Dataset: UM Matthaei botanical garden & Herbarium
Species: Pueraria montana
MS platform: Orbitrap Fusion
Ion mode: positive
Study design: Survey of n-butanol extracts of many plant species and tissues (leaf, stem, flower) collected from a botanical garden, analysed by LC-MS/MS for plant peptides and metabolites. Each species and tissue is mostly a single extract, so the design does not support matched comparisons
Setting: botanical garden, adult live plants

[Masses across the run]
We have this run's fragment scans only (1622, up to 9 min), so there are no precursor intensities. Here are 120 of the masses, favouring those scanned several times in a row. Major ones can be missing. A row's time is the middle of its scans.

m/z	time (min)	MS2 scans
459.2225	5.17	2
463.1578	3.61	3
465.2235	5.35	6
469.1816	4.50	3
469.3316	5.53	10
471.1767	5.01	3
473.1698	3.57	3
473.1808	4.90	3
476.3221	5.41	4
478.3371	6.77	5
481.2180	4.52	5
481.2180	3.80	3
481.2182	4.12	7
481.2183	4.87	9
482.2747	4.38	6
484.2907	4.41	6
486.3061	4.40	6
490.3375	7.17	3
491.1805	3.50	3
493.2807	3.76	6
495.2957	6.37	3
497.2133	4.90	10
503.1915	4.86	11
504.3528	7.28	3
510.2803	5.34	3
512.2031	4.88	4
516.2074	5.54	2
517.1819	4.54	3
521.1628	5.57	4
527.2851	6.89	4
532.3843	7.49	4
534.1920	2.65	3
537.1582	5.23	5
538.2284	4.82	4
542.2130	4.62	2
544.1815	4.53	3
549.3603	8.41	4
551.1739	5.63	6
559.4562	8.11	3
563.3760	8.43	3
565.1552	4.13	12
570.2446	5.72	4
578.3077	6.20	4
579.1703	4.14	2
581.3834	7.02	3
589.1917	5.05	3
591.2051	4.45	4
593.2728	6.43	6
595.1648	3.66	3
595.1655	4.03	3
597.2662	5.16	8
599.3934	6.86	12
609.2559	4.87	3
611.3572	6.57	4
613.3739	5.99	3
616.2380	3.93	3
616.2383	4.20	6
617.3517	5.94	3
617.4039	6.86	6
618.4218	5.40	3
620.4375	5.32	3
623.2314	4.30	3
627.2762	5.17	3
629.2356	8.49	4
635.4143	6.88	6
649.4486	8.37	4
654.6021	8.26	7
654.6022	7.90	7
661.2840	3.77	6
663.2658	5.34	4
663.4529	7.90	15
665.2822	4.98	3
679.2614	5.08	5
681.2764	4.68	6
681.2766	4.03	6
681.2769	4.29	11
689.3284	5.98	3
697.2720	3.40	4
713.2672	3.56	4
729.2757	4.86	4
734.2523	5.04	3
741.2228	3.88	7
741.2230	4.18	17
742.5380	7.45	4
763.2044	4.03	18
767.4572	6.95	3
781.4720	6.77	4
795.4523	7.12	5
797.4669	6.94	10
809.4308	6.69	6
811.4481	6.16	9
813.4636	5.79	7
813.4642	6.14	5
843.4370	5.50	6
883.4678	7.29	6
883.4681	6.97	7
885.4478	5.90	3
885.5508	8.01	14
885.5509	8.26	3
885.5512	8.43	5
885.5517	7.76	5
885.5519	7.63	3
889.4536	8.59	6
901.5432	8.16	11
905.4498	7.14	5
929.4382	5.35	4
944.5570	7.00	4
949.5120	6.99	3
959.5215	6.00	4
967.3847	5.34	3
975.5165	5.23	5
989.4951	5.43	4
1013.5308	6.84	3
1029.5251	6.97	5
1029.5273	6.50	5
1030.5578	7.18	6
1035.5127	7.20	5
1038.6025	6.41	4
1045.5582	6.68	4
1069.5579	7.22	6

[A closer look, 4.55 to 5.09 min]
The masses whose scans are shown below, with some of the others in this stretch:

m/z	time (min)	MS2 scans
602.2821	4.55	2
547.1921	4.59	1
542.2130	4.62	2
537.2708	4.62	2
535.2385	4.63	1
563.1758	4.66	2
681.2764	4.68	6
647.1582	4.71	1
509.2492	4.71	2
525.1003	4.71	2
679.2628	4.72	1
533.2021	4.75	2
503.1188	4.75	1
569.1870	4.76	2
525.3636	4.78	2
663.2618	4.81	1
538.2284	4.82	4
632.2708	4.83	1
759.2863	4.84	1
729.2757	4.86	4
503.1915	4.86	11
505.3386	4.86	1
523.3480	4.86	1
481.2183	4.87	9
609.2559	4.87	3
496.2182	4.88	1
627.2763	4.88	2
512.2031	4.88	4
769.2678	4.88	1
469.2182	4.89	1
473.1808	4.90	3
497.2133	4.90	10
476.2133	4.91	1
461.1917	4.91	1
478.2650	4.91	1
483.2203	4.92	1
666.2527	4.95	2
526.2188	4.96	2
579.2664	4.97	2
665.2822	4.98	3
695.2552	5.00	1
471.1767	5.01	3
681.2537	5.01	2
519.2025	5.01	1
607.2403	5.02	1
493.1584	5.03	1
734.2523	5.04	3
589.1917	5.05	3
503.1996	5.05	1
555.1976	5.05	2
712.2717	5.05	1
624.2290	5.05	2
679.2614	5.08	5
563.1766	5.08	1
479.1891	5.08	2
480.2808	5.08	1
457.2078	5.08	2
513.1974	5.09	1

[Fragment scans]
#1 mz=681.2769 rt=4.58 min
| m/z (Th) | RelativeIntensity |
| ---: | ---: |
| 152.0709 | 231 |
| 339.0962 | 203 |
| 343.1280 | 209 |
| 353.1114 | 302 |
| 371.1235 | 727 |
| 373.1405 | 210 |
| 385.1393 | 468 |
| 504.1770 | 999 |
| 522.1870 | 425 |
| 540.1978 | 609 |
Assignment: Likely formula C34H40N4O11 ([M+H]+, ion C34H41N4O11+). (p = 0.78).
Peak assignments: 152.0709 C8H10NO2+ | 339.0962 C18H15N2O5+ | 343.1280 C18H19N2O5+ | 353.1114 C16H19NO8+• | 371.1235 C19H19N2O6+ | 373.1405 C19H21N2O6+ | 385.1393 C20H21N2O6+ | 504.1770 C27H26N3O7+ | 522.1870 C27H28N3O8+ | 540.1978 C27H30N3O9+

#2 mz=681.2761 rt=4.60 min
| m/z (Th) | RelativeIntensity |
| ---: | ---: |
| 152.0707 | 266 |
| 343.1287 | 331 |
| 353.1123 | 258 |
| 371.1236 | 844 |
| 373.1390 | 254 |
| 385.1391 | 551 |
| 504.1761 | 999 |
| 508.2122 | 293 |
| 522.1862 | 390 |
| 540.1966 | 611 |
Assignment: Likely formula C34H40N4O11 ([M+H]+, ion C34H41N4O11+). (p = 0.79).
Peak assignments: 152.0707 C8H10NO2+ | 343.1287 C18H19N2O5+ | 353.1123 C19H17N2O5+ | 371.1236 C19H19N2O6+ | 373.1390 C19H21N2O6+ | 385.1391 C20H21N2O6+ | 504.1761 C27H26N3O7+ | 508.2122 C32H30NO5+ | 522.1862 C27H28N3O8+ | 540.1966 C27H30N3O9+

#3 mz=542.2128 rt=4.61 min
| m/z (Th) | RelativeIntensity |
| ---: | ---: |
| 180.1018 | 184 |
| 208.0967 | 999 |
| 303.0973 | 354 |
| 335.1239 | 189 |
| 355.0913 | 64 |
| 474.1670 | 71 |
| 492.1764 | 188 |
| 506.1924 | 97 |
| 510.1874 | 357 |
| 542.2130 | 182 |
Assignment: Likely formula C27H31N3O9 ([M+H]+, ion C27H32N3O9+). This scan alone may not settle the call. (p = 0.79).
Peak assignments: 180.1018 C10H14NO2+ | 208.0967 C11H14NO3+ | 303.0973 C15H15N2O5+ | 335.1239 C16H19N2O6+ | 355.0913 C18H15N2O6+ | 474.1670 C26H24N3O6+ | 492.1764 C26H26N3O7+ | 506.1924 C27H28N3O7+ (2 H2O lost) | 510.1874 C26H28N3O8+ (CH4O lost) | 542.2130 C27H32N3O9+ (precursor)

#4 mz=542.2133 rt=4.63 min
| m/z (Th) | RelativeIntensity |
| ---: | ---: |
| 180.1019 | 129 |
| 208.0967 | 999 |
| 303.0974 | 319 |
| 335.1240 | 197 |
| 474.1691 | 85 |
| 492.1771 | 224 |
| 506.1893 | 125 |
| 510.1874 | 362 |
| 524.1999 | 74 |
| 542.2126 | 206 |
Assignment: Likely formula C27H31N3O9 ([M+H]+, ion C27H32N3O9+). This scan alone may not settle the call. (p = 0.71).
Peak assignments: 180.1019 C10H14NO2+ | 208.0967 C11H14NO3+ | 303.0974 C15H15N2O5+ | 335.1240 C16H19N2O6+ | 492.1771 C26H26N3O7+ | 510.1874 C26H28N3O8+ (CH4O lost) | 542.2126 C27H32N3O9+ (precursor)

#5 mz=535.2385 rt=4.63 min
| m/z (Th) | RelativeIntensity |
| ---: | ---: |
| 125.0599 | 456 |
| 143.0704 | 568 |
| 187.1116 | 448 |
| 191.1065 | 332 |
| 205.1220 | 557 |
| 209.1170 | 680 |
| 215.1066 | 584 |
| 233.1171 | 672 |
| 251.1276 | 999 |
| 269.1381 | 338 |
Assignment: Best ion formula, uncertain: C24H39O13+. (p = 0.63).
Peak assignments: 125.0599 C7H9O2+ | 143.0704 C7H11O3+ | 187.1116 C13H15O+ | 191.1065 C12H15O2+ | 205.1220 C13H17O2+ | 209.1170 C12H17O3+ | 215.1066 C14H15O2+ | 233.1171 C14H17O3+ | 251.1276 C14H19O4+ | 269.1381 C14H21O5+

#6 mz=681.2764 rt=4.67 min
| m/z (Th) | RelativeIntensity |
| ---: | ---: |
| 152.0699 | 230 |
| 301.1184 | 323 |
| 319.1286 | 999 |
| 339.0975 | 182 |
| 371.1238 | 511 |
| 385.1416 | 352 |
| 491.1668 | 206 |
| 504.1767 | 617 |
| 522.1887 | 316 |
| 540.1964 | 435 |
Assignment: Likely formula C34H40N4O11 ([M+H]+, ion C34H41N4O11+). (p = 0.76).
Peak assignments: 152.0699 C8H10NO2+ | 301.1184 C16H17N2O4+ | 319.1286 C16H19N2O5+ | 339.0975 C18H15N2O5+ | 371.1238 C19H19N2O6+ | 385.1416 C23H19N3O3+• | 491.1668 C23H27N2O10+ | 504.1767 C27H26N3O7+ | 540.1964 C27H30N3O9+

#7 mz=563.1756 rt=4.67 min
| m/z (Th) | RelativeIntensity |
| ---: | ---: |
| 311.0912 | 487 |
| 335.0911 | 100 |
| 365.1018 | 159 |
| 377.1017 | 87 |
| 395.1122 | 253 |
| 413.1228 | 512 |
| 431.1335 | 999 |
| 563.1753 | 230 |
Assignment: Composition C27H31O13+; not identified further. (p = 1.00).
Peak assignments: 311.0912 C18H15O5+ | 335.0911 C20H15O5+ | 365.1018 C21H17O6+ | 395.1122 C22H19O7+ | 413.1228 C22H21O8+ | 431.1335 C22H23O9+ | 563.1753 C27H31O13+ (precursor)

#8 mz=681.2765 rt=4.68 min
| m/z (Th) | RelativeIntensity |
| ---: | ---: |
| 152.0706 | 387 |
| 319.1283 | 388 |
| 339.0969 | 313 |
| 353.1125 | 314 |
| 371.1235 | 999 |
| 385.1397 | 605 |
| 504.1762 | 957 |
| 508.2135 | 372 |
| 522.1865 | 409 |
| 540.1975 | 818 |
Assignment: Likely formula C34H40N4O11 ([M+H]+, ion C34H41N4O11+). (p = 0.79).
Peak assignments: 152.0706 C8H10NO2+ | 319.1283 C16H19N2O5+ | 339.0969 C18H15N2O5+ | 353.1125 C19H17N2O5+ | 371.1235 C19H19N2O6+ | 385.1397 C20H21N2O6+ | 504.1762 C27H26N3O7+ | 508.2135 C32H30NO5+ | 522.1865 C27H28N3O8+ | 540.1975 C27H30N3O9+

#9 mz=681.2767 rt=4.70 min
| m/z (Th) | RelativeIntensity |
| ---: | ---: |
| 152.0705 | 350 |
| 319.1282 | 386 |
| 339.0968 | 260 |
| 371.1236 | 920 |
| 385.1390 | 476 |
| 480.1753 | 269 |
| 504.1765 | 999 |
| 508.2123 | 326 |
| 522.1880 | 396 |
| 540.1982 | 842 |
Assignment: Likely formula C34H40N4O11 ([M+H]+, ion C34H41N4O11+). (p = 0.79).
Peak assignments: 152.0705 C8H10NO2+ | 319.1282 C16H19N2O5+ | 339.0968 C18H15N2O5+ | 371.1236 C19H19N2O6+ | 385.1390 C20H21N2O6+ | 480.1753 C25H26N3O7+ | 504.1765 C27H26N3O7+ | 508.2123 C32H30NO5+ | 522.1880 C27H28N3O8+ | 540.1982 C27H30N3O9+

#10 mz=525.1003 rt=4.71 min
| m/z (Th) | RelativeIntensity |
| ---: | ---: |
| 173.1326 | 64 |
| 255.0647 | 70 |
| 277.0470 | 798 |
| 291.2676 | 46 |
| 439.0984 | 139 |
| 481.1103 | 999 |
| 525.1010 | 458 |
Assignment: Likely Malonyldaidzin, O=C(O)CC(=O)OCC1OC(Oc2ccc3c(=O)c(-c4ccc(O)cc4)coc3c2)C(O)C(O)C1O or a close isomer (C24H22O12, [M+Na]+). (p = 0.80).
Peak assignments: 173.1326 C13H17+ | 255.0647 C15H11O4+ | 277.0470 C15H10NaO4+ | 439.0984 C21H20NaO9+ (C3H2O3 lost) | 481.1103 C23H22NaO10+ (CO2 lost) | 525.1010 C24H22NaO12+ (precursor)
Structure candidates for C24H22O12 [M+Na]+, most likely first: 0.42 Malonyldaidzin, O=C(O)CC(=O)OCC1OC(Oc2ccc3c(=O)c(-c4ccc(O)cc4)coc3c2)C(O)C(O)C1O | 0.07 O=C(O)CC(=O)OCC1OC(Oc2cc(O)c3c(=O)c(-c4ccccc4)coc3c2)C(O)C(O)C1O | 0.51 other

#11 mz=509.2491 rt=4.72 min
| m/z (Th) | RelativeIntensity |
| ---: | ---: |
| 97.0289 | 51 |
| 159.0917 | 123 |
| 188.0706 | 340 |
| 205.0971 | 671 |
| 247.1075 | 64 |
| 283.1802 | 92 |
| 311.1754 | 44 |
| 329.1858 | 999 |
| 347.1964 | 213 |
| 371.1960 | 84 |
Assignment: Likely formula C25H36N2O9 ([M+H]+, ion C25H37N2O9+). (p = 0.99).
Peak assignments: 97.0289 C5H5O2+ | 159.0917 C10H11N2+ | 188.0706 C11H10NO2+ | 205.0971 C11H13N2O2+ | 247.1075 C13H15N2O3+ | 283.1802 C18H23N2O+ | 311.1754 C19H23N2O2+ | 329.1858 C19H25N2O3+ | 347.1964 C19H27N2O4+ | 371.1960 C21H27N2O4+

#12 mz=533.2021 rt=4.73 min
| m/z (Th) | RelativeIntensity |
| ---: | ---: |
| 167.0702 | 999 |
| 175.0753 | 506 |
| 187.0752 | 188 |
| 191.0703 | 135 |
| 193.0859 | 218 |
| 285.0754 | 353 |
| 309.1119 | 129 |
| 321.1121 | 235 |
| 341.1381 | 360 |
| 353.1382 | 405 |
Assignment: [M+H-H2O]+ of C27H34O12; a weak lead is COc1cc(C2Oc3c(OC)cc(C=CCO)cc3C2COC2OC(CO)C(O)C(O)C2O)cc(OC)c1O or something close to it. (p = 0.52). Class: 2-arylbenzofuran flavonoids.
Peak assignments: 167.0702 C9H11O3+ | 175.0753 C11H11O2+ | 187.0752 C12H11O2+ | 191.0703 C11H11O3+ | 193.0859 C11H13O3+ | 285.0754 C16H13O5+ | 309.1119 C19H17O4+ | 321.1121 C20H17O4+ | 341.1381 C20H21O5+ | 353.1382 C21H21O5+

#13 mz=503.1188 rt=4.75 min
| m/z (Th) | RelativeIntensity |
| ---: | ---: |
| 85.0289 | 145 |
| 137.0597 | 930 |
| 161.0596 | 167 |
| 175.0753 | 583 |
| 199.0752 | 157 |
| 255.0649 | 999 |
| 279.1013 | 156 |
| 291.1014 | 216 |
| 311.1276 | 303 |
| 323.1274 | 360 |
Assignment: Appears at about the same time as scan 10, and together they fit one molecule, C24H22O12, as [M+Na]+ there and [M+H]+ here. That would make the ion C24H23O12+.
Peak assignments: 85.0289 C4H5O2+ | 137.0597 C8H9O2+ | 161.0596 C10H9O2+ | 175.0753 C11H11O2+ | 199.0752 C13H11O2+ | 255.0649 C15H11O4+ | 279.1013 C18H15O3+ | 291.1014 C19H15O3+ | 311.1276 C19H19O4+ | 323.1274 C20H19O4+

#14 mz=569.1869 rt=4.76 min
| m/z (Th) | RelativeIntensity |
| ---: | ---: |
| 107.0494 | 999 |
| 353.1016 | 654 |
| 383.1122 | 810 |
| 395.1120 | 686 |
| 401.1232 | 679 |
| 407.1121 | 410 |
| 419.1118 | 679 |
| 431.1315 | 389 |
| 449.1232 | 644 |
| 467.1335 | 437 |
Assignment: Likely formula C26H32O14 ([M+H]+, ion C26H33O14+). (p = 0.97).
Peak assignments: 107.0494 C7H7O+ | 401.1232 C21H21O8+ | 407.1121 C23H19O7+ | 419.1118 C24H19O7+ | 449.1232 C25H21O8+ | 467.1335 C25H23O9+

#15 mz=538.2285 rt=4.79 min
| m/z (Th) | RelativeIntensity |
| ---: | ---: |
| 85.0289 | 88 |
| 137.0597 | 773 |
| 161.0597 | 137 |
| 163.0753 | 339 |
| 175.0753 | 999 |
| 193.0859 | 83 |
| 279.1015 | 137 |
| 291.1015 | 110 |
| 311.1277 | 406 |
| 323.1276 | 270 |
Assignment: [M+NH4]+ of C26H32O11; a weak lead is COc1cc(C2Oc3c(OC)cc(C=CCO)cc3C2COC2OC(CO)C(O)C(O)C2O)ccc1O or something close to it. (p = 0.52).
Peak assignments: 85.0289 C4H5O2+ | 137.0597 C8H9O2+ | 161.0597 C10H9O2+ | 163.0753 C10H11O2+ | 175.0753 C11H11O2+ | 193.0859 C11H13O3+ | 279.1015 C18H15O3+ | 291.1015 C19H15O3+ | 311.1277 C19H19O4+

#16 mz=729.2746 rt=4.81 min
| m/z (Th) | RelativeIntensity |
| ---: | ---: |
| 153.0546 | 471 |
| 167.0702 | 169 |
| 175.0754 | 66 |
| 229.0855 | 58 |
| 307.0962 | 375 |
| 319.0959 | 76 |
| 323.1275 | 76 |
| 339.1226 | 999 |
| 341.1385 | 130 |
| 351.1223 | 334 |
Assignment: Composition C37H45O15+; not identified further. (p = 0.92).
Peak assignments: 153.0546 C8H9O3+ | 167.0702 C9H11O3+ | 175.0754 C11H11O2+ | 229.0855 C14H13O3+ | 307.0962 C19H15O4+ | 319.0959 C20H15O4+ | 323.1275 C20H19O4+ | 339.1226 C20H19O5+ | 341.1385 C20H21O5+ | 351.1223 C21H19O5+

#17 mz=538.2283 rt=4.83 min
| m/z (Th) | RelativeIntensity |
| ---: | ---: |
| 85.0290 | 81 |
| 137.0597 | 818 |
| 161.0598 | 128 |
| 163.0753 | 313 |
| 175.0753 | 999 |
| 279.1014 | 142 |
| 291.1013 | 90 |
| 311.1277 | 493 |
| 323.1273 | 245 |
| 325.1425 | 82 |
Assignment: [M+NH4]+ of C26H32O11; a weak lead is COc1cc(C2Oc3c(OC)cc(C=CCO)cc3C2COC2OC(CO)C(O)C(O)C2O)ccc1O or something close to it. (p = 0.52). Class: 2-arylbenzofuran flavonoids.
Peak assignments: 85.0290 C4H5O2+ | 137.0597 C8H9O2+ | 161.0598 C10H9O2+ | 163.0753 C10H11O2+ | 175.0753 C11H11O2+ | 279.1014 C18H15O3+ | 291.1013 C19H15O3+ | 311.1277 C19H19O4+ | 325.1425 C20H21O4+

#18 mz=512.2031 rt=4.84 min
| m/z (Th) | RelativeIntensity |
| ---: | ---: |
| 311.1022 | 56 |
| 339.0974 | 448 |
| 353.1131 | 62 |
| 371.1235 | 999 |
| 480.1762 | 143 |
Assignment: Precursor loses CH4O to 480.1762. Candidate ion formulas, none certain: C26H30N3O8+, score 0.25. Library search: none.

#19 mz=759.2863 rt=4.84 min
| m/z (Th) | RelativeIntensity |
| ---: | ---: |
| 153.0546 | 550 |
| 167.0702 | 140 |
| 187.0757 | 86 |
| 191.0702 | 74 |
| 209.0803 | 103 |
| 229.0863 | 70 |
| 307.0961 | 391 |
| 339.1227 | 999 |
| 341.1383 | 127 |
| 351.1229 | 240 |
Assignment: Best ion formula, uncertain: C38H47O16+. (p = 0.81).
Peak assignments: 153.0546 C8H9O3+ | 167.0702 C9H11O3+ | 187.0757 C12H11O2+ | 191.0702 C11H11O3+ | 209.0803 C11H13O4+ | 229.0863 C14H13O3+ | 307.0961 C19H15O4+ | 339.1227 C20H19O5+ | 341.1383 C20H21O5+ | 351.1229 C21H19O5+

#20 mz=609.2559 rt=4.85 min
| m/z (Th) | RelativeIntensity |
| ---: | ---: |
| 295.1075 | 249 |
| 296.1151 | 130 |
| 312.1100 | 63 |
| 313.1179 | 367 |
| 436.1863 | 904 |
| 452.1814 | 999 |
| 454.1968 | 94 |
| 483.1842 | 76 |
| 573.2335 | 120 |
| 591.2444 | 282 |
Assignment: Precursor loses H2O to 591.2444, 2 H2O to 573.2335. Candidate ion formulas, none certain: C34H38N2NaO7+, score 0.29. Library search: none.

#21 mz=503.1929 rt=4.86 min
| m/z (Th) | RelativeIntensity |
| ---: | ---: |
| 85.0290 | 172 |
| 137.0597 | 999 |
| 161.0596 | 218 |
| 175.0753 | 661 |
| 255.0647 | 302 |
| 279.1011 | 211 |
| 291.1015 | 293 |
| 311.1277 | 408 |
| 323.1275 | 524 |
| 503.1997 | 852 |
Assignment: Comes out with scan 15, and together they fit one molecule, C26H32O11, as [M+NH4]+ there and [M+H-H2O]+ here. From this scan alone: By mass alone: 85.0290 C4H5O2+. Candidate ion formulas, none certain: C26H31O10+, score 0.22. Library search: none. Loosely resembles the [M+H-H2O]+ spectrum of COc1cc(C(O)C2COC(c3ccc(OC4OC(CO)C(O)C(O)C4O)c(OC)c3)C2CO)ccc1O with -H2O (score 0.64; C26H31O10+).

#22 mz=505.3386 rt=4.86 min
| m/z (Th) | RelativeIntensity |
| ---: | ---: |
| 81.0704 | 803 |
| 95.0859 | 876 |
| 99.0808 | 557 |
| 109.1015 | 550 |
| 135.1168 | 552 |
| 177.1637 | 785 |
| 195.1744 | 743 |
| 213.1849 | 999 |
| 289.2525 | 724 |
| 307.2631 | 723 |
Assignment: By mass alone: 135.1168 C10H15+, 109.1015 C8H13+, 99.0808 C6H11O+, 95.0859 C7H11+, 81.0704 C6H9+. Candidate ion formulas, none certain: C27H45N4O5+, score 0.22; C26H49O9+, score 0.13. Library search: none.

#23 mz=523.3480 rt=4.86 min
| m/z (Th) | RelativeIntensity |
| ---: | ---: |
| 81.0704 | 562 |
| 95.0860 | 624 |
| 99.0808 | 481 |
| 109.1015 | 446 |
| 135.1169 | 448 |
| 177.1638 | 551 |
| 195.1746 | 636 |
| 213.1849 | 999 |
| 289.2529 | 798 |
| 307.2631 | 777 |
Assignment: By mass alone: 135.1169 C10H15+, 109.1015 C8H13+, 99.0808 C6H11O+, 95.0860 C7H11+, 81.0704 C6H9+. Candidate ion formulas, none certain: C27H47N4O6+, score 0.13. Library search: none.

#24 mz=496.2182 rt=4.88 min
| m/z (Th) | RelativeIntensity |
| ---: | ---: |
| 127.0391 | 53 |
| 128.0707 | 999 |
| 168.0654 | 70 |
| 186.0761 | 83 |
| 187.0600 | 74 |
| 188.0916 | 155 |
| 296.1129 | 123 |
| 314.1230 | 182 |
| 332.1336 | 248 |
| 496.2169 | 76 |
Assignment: Likely formula C24H33NO10 ([M+H]+, ion C24H34NO10+). (p = 0.86).
Peak assignments: 127.0391 C6H7O3+ | 128.0707 C6H10NO2+ | 168.0654 C8H10NO3+ | 186.0761 C8H12NO4+ | 187.0600 C8H11O5+ | 188.0916 C8H14NO4+ | 296.1129 C14H18NO6+ | 314.1230 C14H20NO7+ | 332.1336 C14H22NO8+ | 496.2169 C24H34NO10+ (precursor)

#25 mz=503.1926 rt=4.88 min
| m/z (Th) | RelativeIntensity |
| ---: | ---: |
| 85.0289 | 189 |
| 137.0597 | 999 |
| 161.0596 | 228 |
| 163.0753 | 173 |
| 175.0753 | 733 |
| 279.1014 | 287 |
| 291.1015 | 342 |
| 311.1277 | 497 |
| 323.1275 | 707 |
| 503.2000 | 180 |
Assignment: Appears at about the same time as scan 15, and together they fit one molecule, C26H32O11, as [M+NH4]+ there and [M+H-H2O]+ here. The ion is then C26H31O10+.
Peak assignments: 85.0289 C4H5O2+ | 137.0597 C8H9O2+ | 161.0596 C10H9O2+ | 163.0753 C10H11O2+ | 175.0753 C11H11O2+ | 279.1014 C18H15O3+ | 291.1015 C19H15O3+ | 311.1277 C19H19O4+ | 323.1275 C20H19O4+

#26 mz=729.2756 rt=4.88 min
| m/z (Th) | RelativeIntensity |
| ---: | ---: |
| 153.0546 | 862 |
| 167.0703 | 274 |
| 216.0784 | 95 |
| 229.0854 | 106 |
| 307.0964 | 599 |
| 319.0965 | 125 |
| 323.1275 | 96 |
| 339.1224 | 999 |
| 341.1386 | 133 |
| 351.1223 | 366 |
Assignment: Composition C37H45O15+; not identified further. (p = 0.92).
Peak assignments: 153.0546 C8H9O3+ | 167.0703 C9H11O3+ | 229.0854 C14H13O3+ | 307.0964 C19H15O4+ | 319.0965 C20H15O4+ | 323.1275 C20H19O4+ | 339.1224 C20H19O5+ | 341.1386 C20H21O5+ | 351.1223 C21H19O5+

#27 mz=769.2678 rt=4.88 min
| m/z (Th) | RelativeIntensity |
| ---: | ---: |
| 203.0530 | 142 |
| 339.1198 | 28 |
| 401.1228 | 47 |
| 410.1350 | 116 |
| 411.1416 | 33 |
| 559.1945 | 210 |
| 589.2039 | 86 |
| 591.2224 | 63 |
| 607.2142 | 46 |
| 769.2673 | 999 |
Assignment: Likely formula C37H46O16 ([M+Na]+, ion C37H46NaO16+). (p = 0.91).
Peak assignments: 203.0530 C6H12NaO6+ | 339.1198 C18H20NaO5+ | 401.1228 C21H21O8+ | 411.1416 C21H24NaO7+ | 559.1945 C30H32NaO9+ | 589.2039 C31H34NaO10+ | 607.2142 C31H36NaO11+ | 769.2673 C37H46NaO16+ (precursor)

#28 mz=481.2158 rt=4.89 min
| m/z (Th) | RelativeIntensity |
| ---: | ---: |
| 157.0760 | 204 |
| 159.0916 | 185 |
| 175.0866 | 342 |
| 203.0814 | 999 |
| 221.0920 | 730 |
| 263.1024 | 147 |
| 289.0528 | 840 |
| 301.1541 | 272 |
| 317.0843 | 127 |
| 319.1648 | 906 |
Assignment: Likely formula C23H32N2O9 ([M+H]+, ion C23H33N2O9+). (p = 0.96).
Peak assignments: 157.0760 C10H9N2+ | 159.0916 C10H11N2+ | 175.0866 C10H11N2O+ | 203.0814 C11H11N2O2+ | 221.0920 C11H13N2O3+ | 263.1024 C13H15N2O4+ | 301.1541 C17H21N2O3+ | 319.1648 C17H23N2O4+

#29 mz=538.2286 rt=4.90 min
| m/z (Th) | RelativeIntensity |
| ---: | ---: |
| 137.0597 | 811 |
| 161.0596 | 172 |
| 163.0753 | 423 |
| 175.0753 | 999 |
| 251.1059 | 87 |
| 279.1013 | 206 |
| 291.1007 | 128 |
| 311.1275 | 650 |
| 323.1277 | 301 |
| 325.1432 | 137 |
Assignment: [M+NH4]+ of C26H32O11; a weak lead is COc1cc(C2Oc3c(OC)cc(C=CCO)cc3C2COC2OC(CO)C(O)C(O)C2O)ccc1O or something close to it. (p = 0.52). Class: 2-arylbenzofuran flavonoids.
Peak assignments: 137.0597 C8H9O2+ | 161.0596 C10H9O2+ | 163.0753 C10H11O2+ | 175.0753 C11H11O2+ | 251.1059 C17H15O2+ | 279.1013 C18H15O3+ | 291.1007 C19H15O3+ | 311.1275 C19H19O4+ | 325.1432 C20H21O4+

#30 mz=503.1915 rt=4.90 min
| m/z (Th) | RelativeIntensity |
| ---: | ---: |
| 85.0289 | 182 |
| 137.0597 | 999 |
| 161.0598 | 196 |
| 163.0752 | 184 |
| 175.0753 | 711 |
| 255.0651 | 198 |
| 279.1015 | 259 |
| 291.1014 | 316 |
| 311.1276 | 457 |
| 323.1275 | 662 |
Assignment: Comes out with scan 15, and the two masses fit one molecule, C26H32O11, as [M+NH4]+ there and [M+H-H2O]+ here. That would make the ion C26H31O10+.
Peak assignments: 85.0289 C4H5O2+ | 137.0597 C8H9O2+ | 161.0598 C10H9O2+ | 163.0752 C10H11O2+ | 175.0753 C11H11O2+ | 255.0651 C15H11O4+ | 279.1015 C18H15O3+ | 291.1014 C19H15O3+ | 311.1276 C19H19O4+ | 323.1275 C20H19O4+

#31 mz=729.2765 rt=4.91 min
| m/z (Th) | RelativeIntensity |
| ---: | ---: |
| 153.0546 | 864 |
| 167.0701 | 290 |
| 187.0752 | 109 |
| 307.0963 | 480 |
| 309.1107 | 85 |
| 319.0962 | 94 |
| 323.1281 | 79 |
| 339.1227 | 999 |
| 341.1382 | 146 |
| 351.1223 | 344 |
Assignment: Composition C37H45O15+; not identified further. (p = 0.92).
Peak assignments: 153.0546 C8H9O3+ | 167.0701 C9H11O3+ | 187.0752 C12H11O2+ | 307.0963 C19H15O4+ | 319.0962 C20H15O4+ | 323.1281 C20H19O4+ | 339.1227 C20H19O5+ | 341.1382 C20H21O5+ | 351.1223 C21H19O5+

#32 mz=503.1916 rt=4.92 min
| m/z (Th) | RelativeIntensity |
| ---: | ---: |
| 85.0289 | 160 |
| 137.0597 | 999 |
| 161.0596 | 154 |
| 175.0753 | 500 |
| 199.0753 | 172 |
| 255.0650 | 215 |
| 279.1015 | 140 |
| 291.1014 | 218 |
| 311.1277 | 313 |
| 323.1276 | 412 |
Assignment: Appears at about the same time as scan 15, and the two masses fit one molecule, C26H32O11, as [M+NH4]+ there and [M+H-H2O]+ here. So this ion is probably C26H31O10+.
Peak assignments: 85.0289 C4H5O2+ | 137.0597 C8H9O2+ | 161.0596 C10H9O2+ | 175.0753 C11H11O2+ | 199.0753 C13H11O2+ | 255.0650 C15H11O4+ | 279.1015 C18H15O3+ | 291.1014 C19H15O3+ | 311.1277 C19H19O4+ | 323.1276 C20H19O4+

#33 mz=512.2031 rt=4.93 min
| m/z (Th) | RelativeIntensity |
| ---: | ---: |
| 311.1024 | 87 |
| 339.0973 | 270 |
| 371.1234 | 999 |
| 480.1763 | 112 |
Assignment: Composition C26H30N3O8+; not identified further. Another ion of the same compound would help confirm this. (p = 0.92).
Peak assignments: 311.1024 C17H15N2O4+ | 339.0973 C18H15N2O5+ | 371.1234 C19H19N2O6+ | 480.1763 C25H26N3O7+ (CH4O lost)

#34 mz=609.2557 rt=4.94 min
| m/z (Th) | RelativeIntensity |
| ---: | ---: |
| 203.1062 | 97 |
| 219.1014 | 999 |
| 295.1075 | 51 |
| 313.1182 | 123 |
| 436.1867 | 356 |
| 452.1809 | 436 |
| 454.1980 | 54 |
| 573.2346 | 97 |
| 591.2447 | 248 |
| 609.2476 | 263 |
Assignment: Precursor loses H2O to 591.2447. Candidate ion formulas, none certain: C31H37N4O9+, score 0.19. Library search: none.

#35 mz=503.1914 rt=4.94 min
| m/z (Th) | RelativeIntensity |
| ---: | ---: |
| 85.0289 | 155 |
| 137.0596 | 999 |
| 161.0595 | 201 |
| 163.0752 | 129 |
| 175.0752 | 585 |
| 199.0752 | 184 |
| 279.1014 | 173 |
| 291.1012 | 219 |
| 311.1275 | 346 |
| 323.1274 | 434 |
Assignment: Elutes with scan 15, and the two masses fit one molecule, C26H32O11, as [M+NH4]+ there and [M+H-H2O]+ here. That would make the ion C26H31O10+.
Peak assignments: 85.0289 C4H5O2+ | 137.0596 C8H9O2+ | 161.0595 C10H9O2+ | 163.0752 C10H11O2+ | 175.0752 C11H11O2+ | 199.0752 C13H11O2+ | 279.1014 C18H15O3+ | 291.1012 C19H15O3+ | 311.1275 C19H19O4+ | 323.1274 C20H19O4+

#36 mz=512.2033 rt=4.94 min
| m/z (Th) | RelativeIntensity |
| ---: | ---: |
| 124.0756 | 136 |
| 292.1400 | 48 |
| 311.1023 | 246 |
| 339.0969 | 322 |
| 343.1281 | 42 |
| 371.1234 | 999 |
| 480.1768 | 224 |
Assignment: Composition C26H30N3O8+; not identified further. Another ion of the same compound would help confirm this. (p = 0.92).
Peak assignments: 124.0756 C7H10NO+ | 292.1400 C12H22NO7+ | 311.1023 C17H15N2O4+ | 339.0969 C18H15N2O5+ | 343.1281 C18H19N2O5+ | 371.1234 C19H19N2O6+ | 480.1768 C25H26N3O7+ (CH4O lost)

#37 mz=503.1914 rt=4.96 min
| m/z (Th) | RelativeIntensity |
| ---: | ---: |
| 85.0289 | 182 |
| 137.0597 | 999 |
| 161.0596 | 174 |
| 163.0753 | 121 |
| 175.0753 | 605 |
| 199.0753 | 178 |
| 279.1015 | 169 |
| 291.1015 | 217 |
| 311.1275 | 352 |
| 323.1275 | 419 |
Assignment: Comes out with scan 15, and the two masses fit one molecule, C26H32O11, as [M+NH4]+ there and [M+H-H2O]+ here. So this ion is probably C26H31O10+.
Peak assignments: 85.0289 C4H5O2+ | 137.0597 C8H9O2+ | 161.0596 C10H9O2+ | 163.0753 C10H11O2+ | 175.0753 C11H11O2+ | 199.0753 C13H11O2+ | 279.1015 C18H15O3+ | 291.1015 C19H15O3+ | 311.1275 C19H19O4+ | 323.1275 C20H19O4+

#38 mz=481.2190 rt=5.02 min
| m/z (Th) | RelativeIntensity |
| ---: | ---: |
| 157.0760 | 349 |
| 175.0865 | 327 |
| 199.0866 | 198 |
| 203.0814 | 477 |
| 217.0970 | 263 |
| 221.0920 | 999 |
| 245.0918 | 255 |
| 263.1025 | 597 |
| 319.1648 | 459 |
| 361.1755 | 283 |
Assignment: Likely formula C23H32N2O9 ([M+H]+, ion C23H33N2O9+). (p = 0.97).
Peak assignments: 157.0760 C10H9N2+ | 175.0865 C10H11N2O+ | 199.0866 C12H11N2O+ | 203.0814 C11H11N2O2+ | 217.0970 C12H13N2O2+ | 221.0920 C11H13N2O3+ | 245.0918 C13H13N2O3+ | 263.1025 C13H15N2O4+ | 319.1648 C17H23N2O4+ | 361.1755 C19H25N2O5+

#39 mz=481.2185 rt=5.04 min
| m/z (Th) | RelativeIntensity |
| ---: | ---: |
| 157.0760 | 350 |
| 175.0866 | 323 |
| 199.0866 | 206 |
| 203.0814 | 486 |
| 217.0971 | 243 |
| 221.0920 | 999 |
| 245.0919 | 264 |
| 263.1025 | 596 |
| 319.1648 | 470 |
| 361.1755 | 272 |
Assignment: Likely formula C23H32N2O9 ([M+H]+, ion C23H33N2O9+). (p = 0.97).
Peak assignments: 157.0760 C10H9N2+ | 175.0866 C10H11N2O+ | 199.0866 C12H11N2O+ | 203.0814 C11H11N2O2+ | 217.0971 C12H13N2O2+ | 221.0920 C11H13N2O3+ | 245.0919 C13H13N2O3+ | 263.1025 C13H15N2O4+ | 319.1648 C17H23N2O4+ | 361.1755 C19H25N2O5+

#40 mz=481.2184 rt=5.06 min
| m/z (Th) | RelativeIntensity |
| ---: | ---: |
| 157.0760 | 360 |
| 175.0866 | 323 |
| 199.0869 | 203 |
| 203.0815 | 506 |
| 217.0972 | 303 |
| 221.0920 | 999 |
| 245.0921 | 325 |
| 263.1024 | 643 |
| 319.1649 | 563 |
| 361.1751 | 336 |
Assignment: Likely formula C23H32N2O9 ([M+H]+, ion C23H33N2O9+). (p = 0.96).
Peak assignments: 157.0760 C10H9N2+ | 175.0866 C10H11N2O+ | 199.0869 C12H11N2O+ | 203.0815 C11H11N2O2+ | 217.0972 C12H13N2O2+ | 221.0920 C11H13N2O3+ | 245.0921 C13H13N2O3+ | 263.1024 C13H15N2O4+ | 319.1649 C17H23N2O4+ | 361.1751 C19H25N2O5+

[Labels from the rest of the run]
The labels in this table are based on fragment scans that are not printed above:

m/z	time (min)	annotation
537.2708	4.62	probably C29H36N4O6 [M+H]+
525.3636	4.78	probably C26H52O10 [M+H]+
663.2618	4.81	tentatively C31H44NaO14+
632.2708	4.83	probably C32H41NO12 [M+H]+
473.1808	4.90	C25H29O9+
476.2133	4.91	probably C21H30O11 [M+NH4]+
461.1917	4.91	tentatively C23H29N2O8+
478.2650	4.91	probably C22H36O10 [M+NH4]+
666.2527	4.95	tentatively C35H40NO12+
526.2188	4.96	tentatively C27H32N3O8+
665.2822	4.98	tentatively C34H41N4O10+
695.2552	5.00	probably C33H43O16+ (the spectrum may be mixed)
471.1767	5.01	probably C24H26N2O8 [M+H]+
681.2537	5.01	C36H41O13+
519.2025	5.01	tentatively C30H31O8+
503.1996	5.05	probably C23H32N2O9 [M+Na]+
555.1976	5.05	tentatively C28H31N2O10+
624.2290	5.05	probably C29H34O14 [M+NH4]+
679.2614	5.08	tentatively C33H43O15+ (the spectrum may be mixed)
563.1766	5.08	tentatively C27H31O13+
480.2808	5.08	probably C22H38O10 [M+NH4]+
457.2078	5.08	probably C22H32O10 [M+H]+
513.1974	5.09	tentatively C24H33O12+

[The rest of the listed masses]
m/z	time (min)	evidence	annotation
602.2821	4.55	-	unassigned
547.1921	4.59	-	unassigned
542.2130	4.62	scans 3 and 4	probably C27H31N3O9 [M+H]+
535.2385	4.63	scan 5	tentatively C24H39O13+
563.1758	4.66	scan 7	C27H31O13+
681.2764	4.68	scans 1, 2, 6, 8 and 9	probably C34H40N4O11 [M+H]+
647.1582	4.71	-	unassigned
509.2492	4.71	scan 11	probably C25H36N2O9 [M+H]+
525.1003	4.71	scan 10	likely Malonyldaidzin or an isomer, C24H22O12 [M+Na]+
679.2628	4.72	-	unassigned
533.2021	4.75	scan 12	tentatively COc1cc(C2Oc3c(OC)cc(C=CCO)cc3C2COC2OC(CO)C(O)C(O)C2O)cc(OC)c1O or an isomer, C27H34O12 [M+H-H2O]+
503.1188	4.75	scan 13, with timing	probably [M+H]+ of the molecule that gives 525.1003 (likely Malonyldaidzin or an isomer)
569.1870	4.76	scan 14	probably C26H32O14 [M+H]+
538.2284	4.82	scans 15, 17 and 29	tentatively COc1cc(C2Oc3c(OC)cc(C=CCO)cc3C2COC2OC(CO)C(O)C(O)C2O)ccc1O or an isomer, C26H32O11 [M+NH4]+
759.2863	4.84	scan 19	tentatively C38H47O16+
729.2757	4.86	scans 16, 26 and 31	C37H45O15+
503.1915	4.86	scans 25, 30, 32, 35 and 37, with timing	probably [M+H-H2O]+ of the molecule that gives 538.2284 (C26H32O11)
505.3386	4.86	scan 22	unassigned
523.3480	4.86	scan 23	unassigned
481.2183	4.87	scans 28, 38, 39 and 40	probably C23H32N2O9 [M+H]+
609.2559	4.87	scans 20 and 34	unassigned
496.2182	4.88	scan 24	probably C24H33NO10 [M+H]+
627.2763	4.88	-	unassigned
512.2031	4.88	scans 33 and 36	probably C26H30N3O8+
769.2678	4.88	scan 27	probably C37H46O16 [M+Na]+
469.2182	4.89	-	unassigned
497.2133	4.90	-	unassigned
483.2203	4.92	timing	probably [M+Na]+ of the molecule that gives 478.2650 (C22H36O10)
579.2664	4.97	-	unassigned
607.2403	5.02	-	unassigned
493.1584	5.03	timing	probably [M+Na]+ of the molecule that gives 471.1767 (C24H26N2O8)
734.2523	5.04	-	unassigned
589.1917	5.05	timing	probably [M+H-H2O]+ of the molecule that gives 624.2290 (C29H34O14)
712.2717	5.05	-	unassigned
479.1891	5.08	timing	probably [M+Na]+ of the molecule that gives 457.2078 (C22H32O10)

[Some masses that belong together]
- At 4.71 min, 2 masses probably come from one molecule, likely Malonyldaidzin or an isomer (C24H22O12): 525.1003 [M+Na]+ and 503.1188 [M+H]+.
- At 4.82 min, 2 masses probably come from one molecule, tentatively COc1cc(C2Oc3c(OC)cc(C=CCO)cc3C2COC2OC(CO)C(O)C(O)C2O)ccc1O or an isomer (C26H32O11): 538.2284 [M+NH4]+ and 503.1915 [M+H-H2O]+.
- At 4.91 min, 2 masses probably come from one molecule, C22H36O10: 478.2650 [M+NH4]+ and 483.2203 [M+Na]+.
- At 5.01 min, 2 masses probably come from one molecule, C24H26N2O8: 471.1767 [M+H]+ and 493.1584 [M+Na]+.
- At 5.05 min, 2 masses probably come from one molecule, C29H34O14: 624.2290 [M+NH4]+ and 589.1917 [M+H-H2O]+.
- At 5.08 min, 2 masses probably come from one molecule, C22H32O10: 457.2078 [M+H]+ and 479.1891 [M+Na]+.